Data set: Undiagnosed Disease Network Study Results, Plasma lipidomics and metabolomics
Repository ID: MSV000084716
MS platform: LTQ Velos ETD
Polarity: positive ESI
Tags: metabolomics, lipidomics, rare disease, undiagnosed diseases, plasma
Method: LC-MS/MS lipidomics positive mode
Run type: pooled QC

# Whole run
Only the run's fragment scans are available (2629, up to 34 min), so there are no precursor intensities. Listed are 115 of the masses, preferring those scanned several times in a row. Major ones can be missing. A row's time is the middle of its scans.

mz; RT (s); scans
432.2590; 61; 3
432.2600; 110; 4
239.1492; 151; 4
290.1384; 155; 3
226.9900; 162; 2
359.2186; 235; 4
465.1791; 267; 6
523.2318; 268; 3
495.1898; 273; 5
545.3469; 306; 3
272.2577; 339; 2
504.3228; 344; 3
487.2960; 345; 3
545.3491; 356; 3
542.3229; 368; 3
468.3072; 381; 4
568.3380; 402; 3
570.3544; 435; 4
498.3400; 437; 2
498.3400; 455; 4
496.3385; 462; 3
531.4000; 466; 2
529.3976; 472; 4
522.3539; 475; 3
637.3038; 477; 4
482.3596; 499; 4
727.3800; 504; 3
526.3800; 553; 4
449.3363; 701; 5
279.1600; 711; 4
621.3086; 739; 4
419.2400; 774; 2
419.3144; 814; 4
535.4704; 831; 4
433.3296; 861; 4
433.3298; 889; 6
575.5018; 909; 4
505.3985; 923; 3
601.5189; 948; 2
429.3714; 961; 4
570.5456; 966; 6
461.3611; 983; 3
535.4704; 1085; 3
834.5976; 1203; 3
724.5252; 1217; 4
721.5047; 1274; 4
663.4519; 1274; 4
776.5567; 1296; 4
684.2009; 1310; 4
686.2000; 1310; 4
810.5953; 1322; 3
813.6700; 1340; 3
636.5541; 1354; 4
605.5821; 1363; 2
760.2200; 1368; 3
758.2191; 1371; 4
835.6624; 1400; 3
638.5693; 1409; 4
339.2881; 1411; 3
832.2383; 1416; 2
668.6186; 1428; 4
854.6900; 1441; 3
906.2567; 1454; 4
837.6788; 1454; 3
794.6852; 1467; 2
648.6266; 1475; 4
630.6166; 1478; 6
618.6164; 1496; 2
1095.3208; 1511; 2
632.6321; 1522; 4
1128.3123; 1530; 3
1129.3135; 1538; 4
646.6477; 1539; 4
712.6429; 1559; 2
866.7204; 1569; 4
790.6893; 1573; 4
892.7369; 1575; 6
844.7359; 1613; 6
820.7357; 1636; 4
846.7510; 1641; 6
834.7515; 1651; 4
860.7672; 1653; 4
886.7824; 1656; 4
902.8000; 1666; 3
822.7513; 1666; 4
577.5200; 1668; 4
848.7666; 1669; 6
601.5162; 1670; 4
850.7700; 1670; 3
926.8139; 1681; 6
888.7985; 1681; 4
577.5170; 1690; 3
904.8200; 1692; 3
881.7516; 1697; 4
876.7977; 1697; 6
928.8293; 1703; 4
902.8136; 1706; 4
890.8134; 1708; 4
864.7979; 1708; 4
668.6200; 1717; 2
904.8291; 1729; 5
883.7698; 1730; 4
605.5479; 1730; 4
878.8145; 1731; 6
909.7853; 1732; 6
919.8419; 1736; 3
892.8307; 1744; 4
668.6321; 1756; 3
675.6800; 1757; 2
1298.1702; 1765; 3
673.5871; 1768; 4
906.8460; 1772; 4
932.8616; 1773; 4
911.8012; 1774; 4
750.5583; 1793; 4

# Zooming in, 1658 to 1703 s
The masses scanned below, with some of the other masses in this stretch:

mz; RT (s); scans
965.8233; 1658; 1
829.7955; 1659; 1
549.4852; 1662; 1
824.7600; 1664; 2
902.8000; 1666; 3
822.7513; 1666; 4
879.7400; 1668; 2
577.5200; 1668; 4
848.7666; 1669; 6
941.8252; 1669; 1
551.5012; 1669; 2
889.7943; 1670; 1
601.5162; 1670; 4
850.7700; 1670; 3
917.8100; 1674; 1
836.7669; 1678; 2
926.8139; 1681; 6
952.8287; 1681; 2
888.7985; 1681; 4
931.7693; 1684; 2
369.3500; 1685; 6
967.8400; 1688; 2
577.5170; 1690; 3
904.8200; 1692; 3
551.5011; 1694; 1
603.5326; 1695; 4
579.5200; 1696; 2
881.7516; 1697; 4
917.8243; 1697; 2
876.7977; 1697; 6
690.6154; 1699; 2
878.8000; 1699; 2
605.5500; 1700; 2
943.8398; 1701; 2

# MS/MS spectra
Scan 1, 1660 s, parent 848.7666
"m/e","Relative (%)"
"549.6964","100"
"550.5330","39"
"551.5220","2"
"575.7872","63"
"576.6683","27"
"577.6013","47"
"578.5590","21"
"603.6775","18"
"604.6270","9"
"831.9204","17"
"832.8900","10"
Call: Tentative composition C53H102NO6+.

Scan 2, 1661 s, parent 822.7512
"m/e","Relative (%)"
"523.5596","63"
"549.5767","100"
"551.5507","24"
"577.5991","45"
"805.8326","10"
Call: Tentative composition C51H100NO6+. A better scan would help confirm this.

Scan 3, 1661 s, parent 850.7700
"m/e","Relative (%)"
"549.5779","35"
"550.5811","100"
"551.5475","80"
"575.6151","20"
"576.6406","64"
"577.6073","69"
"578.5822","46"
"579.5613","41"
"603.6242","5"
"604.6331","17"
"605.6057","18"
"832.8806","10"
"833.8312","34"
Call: Tentative composition C53H102NO6+. What was isolated is the M+2 isotope of that ion.

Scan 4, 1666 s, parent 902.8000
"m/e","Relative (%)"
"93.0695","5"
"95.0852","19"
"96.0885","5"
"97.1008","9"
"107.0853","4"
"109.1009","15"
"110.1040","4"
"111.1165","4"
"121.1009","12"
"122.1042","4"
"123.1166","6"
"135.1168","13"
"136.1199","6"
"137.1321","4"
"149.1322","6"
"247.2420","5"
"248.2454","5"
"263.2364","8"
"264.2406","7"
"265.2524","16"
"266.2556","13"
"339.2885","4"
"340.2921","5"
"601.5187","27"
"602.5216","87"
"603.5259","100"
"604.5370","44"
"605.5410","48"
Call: Low-mass fragments fit 149.1322 C11H17+, 135.1168 C10H15+, 123.1166 C9H15+, 121.1009 C9H13+, 109.1009 C8H13+, 97.1008 C7H13+, 95.0852 C7H11+, 93.0695 C7H9+.

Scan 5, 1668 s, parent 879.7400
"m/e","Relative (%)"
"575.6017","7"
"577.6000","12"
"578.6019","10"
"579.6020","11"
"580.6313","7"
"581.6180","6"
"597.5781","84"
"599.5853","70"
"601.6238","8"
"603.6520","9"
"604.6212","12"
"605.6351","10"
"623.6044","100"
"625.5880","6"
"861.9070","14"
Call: The ion is C55H100NaO6+. A better scan would help confirm this.

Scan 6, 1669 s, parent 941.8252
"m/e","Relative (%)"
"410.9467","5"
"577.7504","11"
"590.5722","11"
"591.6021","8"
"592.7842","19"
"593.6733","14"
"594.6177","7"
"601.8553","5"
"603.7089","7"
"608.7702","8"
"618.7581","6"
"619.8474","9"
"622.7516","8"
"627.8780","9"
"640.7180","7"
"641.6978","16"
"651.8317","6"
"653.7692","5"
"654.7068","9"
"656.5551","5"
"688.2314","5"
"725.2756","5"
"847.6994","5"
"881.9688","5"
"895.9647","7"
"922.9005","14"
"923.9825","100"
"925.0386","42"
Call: Tentative composition C59H109N2O6+. This ion alone may not settle the call.

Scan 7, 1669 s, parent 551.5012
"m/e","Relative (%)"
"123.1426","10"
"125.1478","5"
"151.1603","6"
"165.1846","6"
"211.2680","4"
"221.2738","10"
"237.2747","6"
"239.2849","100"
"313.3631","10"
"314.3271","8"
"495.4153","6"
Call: The ion is C35H67O4+. A better scan would help confirm this.

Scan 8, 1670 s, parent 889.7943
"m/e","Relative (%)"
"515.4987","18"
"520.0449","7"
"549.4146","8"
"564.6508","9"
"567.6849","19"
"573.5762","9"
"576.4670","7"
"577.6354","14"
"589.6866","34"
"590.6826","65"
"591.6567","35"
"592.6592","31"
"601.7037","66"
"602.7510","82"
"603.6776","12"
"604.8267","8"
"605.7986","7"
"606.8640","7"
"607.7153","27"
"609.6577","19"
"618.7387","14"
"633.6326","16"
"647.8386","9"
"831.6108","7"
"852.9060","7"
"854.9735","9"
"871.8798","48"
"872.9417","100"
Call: Tentative composition C55H105N2O6+. This ion alone may not settle the call.

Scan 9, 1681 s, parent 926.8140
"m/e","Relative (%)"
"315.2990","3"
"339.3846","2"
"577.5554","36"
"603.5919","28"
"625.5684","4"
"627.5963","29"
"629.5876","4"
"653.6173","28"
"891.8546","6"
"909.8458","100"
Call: Tentative composition C59H108NO6+.

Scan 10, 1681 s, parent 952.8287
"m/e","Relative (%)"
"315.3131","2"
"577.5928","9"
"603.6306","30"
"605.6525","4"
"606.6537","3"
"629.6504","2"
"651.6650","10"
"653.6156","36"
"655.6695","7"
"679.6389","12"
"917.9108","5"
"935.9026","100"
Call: The ion is C61H110NO6+. A better scan would help confirm this. Some main peaks are unassigned, so the spectrum may be mixed.

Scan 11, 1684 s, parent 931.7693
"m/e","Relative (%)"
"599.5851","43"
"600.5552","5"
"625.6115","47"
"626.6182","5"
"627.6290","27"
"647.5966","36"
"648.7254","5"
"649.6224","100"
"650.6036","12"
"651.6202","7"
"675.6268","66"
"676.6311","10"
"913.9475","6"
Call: Likely formula C59H104O6 ([M+Na]+, ion C59H104NaO6+). (p = 0.90). Likely class: Glycerolipids. A better scan would help confirm this.
Peaks:
m/z 625.6115 C40H81O4+
m/z 627.6290 C40H83O4+
m/z 647.5966 C42H79O4+
m/z 649.6224 C44H82NaO+

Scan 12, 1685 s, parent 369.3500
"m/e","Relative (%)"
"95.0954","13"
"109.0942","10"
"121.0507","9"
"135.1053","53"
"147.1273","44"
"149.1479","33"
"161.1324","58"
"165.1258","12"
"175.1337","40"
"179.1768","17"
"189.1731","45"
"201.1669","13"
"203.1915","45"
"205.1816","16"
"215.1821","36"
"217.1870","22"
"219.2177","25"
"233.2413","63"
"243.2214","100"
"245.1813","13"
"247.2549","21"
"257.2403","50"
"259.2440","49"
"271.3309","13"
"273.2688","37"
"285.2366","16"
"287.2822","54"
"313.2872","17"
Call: Tentative composition C27H45+. A better scan would help confirm this. Some main peaks are unassigned, so the spectrum may be mixed.

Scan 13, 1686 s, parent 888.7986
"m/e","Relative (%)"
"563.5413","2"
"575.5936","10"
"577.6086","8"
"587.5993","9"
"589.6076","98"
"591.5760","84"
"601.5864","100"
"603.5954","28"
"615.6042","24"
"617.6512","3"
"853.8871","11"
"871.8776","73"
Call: Tentative composition C56H106NO6+.

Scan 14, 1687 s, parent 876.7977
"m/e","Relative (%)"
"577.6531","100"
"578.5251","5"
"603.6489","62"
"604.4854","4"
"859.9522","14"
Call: The ion is C55H106NO6+. (p = 0.98) Likely class: Glycerolipids. A better scan would help confirm this.

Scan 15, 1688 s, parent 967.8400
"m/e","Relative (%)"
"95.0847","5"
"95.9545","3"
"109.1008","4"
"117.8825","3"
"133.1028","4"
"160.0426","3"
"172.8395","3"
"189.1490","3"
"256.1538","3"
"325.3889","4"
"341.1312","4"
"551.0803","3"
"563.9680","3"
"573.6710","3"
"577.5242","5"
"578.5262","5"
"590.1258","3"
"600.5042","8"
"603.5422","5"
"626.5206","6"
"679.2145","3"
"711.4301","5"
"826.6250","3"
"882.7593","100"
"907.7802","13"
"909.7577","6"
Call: Tentative composition C61H111N2O6+. This ion alone may not settle the call.

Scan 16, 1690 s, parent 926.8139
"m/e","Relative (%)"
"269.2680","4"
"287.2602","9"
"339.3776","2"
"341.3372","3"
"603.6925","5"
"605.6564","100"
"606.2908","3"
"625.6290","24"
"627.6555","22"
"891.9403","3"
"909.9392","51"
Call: Appears at about the same time as scan 11, and together they fit one molecule, C59H104O6, as [M+Na]+ there and [M+NH4]+ here. That would make the ion C59H108NO6+.
Peaks:
m/z 605.6564 C42H85O+
m/z 625.6290 C44H81O+

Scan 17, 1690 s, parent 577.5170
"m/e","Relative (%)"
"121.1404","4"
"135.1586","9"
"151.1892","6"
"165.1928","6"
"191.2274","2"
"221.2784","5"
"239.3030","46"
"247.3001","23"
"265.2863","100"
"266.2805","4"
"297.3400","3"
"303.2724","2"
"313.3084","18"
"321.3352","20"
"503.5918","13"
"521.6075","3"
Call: The ion is C37H69O4+. A better scan would help confirm this.

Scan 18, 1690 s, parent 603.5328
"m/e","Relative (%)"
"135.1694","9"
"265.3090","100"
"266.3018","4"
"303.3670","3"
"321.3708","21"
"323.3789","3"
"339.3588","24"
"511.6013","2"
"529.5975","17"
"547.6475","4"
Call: Tentative composition C39H71O4+.

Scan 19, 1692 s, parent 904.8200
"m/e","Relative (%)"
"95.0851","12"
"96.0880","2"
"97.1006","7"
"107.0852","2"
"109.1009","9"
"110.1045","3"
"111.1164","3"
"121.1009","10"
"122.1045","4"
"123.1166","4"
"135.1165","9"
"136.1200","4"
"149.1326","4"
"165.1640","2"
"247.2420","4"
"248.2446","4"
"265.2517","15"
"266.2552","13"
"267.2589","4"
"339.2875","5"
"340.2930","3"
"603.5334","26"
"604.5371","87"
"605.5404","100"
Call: The ion is C57H108NO6+. What was isolated is the M+2 isotope of that ion.

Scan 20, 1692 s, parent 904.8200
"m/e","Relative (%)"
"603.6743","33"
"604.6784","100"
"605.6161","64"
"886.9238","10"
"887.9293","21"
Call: Tentative composition C57H108NO6+. What was isolated is the M+2 isotope of that ion.

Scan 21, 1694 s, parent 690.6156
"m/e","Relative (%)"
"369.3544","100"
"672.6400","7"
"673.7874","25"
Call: Tentative composition C47H80NO2+.

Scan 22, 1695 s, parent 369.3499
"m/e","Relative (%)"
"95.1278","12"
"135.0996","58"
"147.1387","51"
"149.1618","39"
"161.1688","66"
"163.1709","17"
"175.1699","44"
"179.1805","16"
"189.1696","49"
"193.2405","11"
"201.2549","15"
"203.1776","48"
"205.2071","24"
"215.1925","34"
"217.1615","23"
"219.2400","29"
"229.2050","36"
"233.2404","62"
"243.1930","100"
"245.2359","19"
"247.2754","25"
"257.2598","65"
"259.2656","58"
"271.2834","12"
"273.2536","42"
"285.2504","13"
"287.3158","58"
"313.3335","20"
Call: The ion is C27H45+. A better scan would help confirm this. Some main peaks are unassigned, so the spectrum may be mixed.

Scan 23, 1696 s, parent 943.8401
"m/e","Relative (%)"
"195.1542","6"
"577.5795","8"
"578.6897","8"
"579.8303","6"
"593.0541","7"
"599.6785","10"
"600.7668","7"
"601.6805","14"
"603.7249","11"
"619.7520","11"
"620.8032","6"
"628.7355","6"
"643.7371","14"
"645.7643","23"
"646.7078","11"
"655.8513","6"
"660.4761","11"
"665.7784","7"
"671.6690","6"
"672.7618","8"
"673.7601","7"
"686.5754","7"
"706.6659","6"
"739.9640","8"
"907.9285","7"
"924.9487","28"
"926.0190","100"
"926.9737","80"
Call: Tentative composition C59H111N2O6+. This ion alone may not settle the call.

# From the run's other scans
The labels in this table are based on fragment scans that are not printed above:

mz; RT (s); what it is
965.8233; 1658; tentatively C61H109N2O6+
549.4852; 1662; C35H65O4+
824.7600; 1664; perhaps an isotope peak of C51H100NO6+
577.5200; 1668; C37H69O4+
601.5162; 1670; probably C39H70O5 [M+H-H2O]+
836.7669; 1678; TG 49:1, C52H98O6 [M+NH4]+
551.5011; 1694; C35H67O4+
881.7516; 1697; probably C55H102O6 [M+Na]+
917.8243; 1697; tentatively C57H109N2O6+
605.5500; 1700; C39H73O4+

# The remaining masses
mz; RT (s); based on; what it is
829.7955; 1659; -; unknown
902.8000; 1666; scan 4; unknown
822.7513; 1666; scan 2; tentatively C51H100NO6+
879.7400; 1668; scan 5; probably C55H100NaO6+
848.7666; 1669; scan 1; tentatively C53H102NO6+
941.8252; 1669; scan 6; tentatively C59H109N2O6+
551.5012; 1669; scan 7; probably C35H67O4+
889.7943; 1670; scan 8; tentatively C55H105N2O6+
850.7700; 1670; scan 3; perhaps an isotope peak of C53H102NO6+
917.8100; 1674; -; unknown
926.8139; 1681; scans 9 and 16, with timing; probably [M+NH4]+ of the molecule that gives 931.7693 (C59H104O6)
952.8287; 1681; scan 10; probably C61H110NO6+ (the spectrum may be mixed)
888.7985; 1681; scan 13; tentatively C56H106NO6+
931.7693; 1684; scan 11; probably C59H104O6 [M+Na]+
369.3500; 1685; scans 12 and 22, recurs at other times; tentatively C27H45+ (the spectrum may be mixed) (perhaps background, or a peak's tail)
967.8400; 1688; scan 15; tentatively C61H111N2O6+
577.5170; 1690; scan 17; probably C37H69O4+
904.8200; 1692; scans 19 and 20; perhaps an isotope peak of C57H108NO6+
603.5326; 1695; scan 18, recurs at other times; tentatively C39H71O4+ (perhaps background, or a peak's tail)
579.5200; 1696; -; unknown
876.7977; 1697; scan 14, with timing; probably [M+NH4]+ of the molecule that gives 881.7516 (C55H102O6)
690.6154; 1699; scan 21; tentatively C47H80NO2+
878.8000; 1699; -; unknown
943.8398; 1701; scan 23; tentatively C59H111N2O6+

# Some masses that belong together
- At 1684 s, 2 masses probably come from one molecule, C59H104O6: 931.7693 [M+Na]+ and 926.8139 [M+NH4]+.
- At 1697 s, 2 masses probably come from one molecule, C55H102O6: 881.7516 [M+Na]+ and 876.7977 [M+NH4]+.